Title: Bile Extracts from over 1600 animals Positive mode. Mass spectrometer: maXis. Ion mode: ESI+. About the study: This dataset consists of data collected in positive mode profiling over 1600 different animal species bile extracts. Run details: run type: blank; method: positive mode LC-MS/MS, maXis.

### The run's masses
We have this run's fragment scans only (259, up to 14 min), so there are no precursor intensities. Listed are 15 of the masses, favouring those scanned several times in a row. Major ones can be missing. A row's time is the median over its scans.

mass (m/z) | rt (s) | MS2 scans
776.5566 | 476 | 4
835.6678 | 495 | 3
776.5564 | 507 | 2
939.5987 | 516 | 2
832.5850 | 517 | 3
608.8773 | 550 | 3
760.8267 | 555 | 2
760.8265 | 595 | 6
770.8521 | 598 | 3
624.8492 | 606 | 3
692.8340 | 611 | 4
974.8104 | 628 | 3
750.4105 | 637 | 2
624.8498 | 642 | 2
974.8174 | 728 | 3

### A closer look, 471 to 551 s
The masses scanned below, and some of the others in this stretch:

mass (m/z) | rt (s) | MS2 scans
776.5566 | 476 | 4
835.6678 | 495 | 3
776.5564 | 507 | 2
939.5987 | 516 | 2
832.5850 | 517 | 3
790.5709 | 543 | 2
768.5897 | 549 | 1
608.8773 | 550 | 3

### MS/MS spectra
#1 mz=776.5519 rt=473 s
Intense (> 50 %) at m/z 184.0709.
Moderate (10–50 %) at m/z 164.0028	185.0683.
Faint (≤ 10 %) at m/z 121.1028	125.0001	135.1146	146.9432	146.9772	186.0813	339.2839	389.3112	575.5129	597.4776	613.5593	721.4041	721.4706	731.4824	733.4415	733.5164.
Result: The ion is C45H79NO7P+. This scan alone may not settle the call.

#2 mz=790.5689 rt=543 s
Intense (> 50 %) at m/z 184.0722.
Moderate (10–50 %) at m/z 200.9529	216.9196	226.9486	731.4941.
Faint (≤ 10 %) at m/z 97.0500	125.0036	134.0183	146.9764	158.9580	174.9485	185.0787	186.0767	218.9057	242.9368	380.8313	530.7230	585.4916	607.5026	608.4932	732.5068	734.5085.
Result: Tentative composition C46H81NO7P+. Class: Glycerophospholipids.
Peak formulas, by exact mass: 184.0722: C5H15NO4P+; 731.4941: C43H72O7P+; 734.5085: C42H73NO7P+

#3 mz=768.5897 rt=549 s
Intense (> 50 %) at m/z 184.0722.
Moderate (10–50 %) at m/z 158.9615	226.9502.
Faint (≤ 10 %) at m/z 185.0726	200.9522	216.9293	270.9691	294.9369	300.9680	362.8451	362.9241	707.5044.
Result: The ion is C44H83NO7P+. Class: Glycerophospholipids. This scan alone may not settle the call.
Peak formulas, by exact mass: 184.0722: C5H15NO4P+

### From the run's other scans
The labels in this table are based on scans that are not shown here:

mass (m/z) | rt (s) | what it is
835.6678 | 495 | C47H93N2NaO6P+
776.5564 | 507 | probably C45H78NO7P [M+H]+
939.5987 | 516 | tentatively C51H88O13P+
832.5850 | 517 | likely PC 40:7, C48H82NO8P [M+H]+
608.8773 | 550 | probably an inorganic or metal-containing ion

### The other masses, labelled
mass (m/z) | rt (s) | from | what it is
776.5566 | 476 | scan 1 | probably C45H79NO7P+
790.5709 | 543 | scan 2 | tentatively C46H81NO7P+
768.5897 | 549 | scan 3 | probably C44H83NO7P+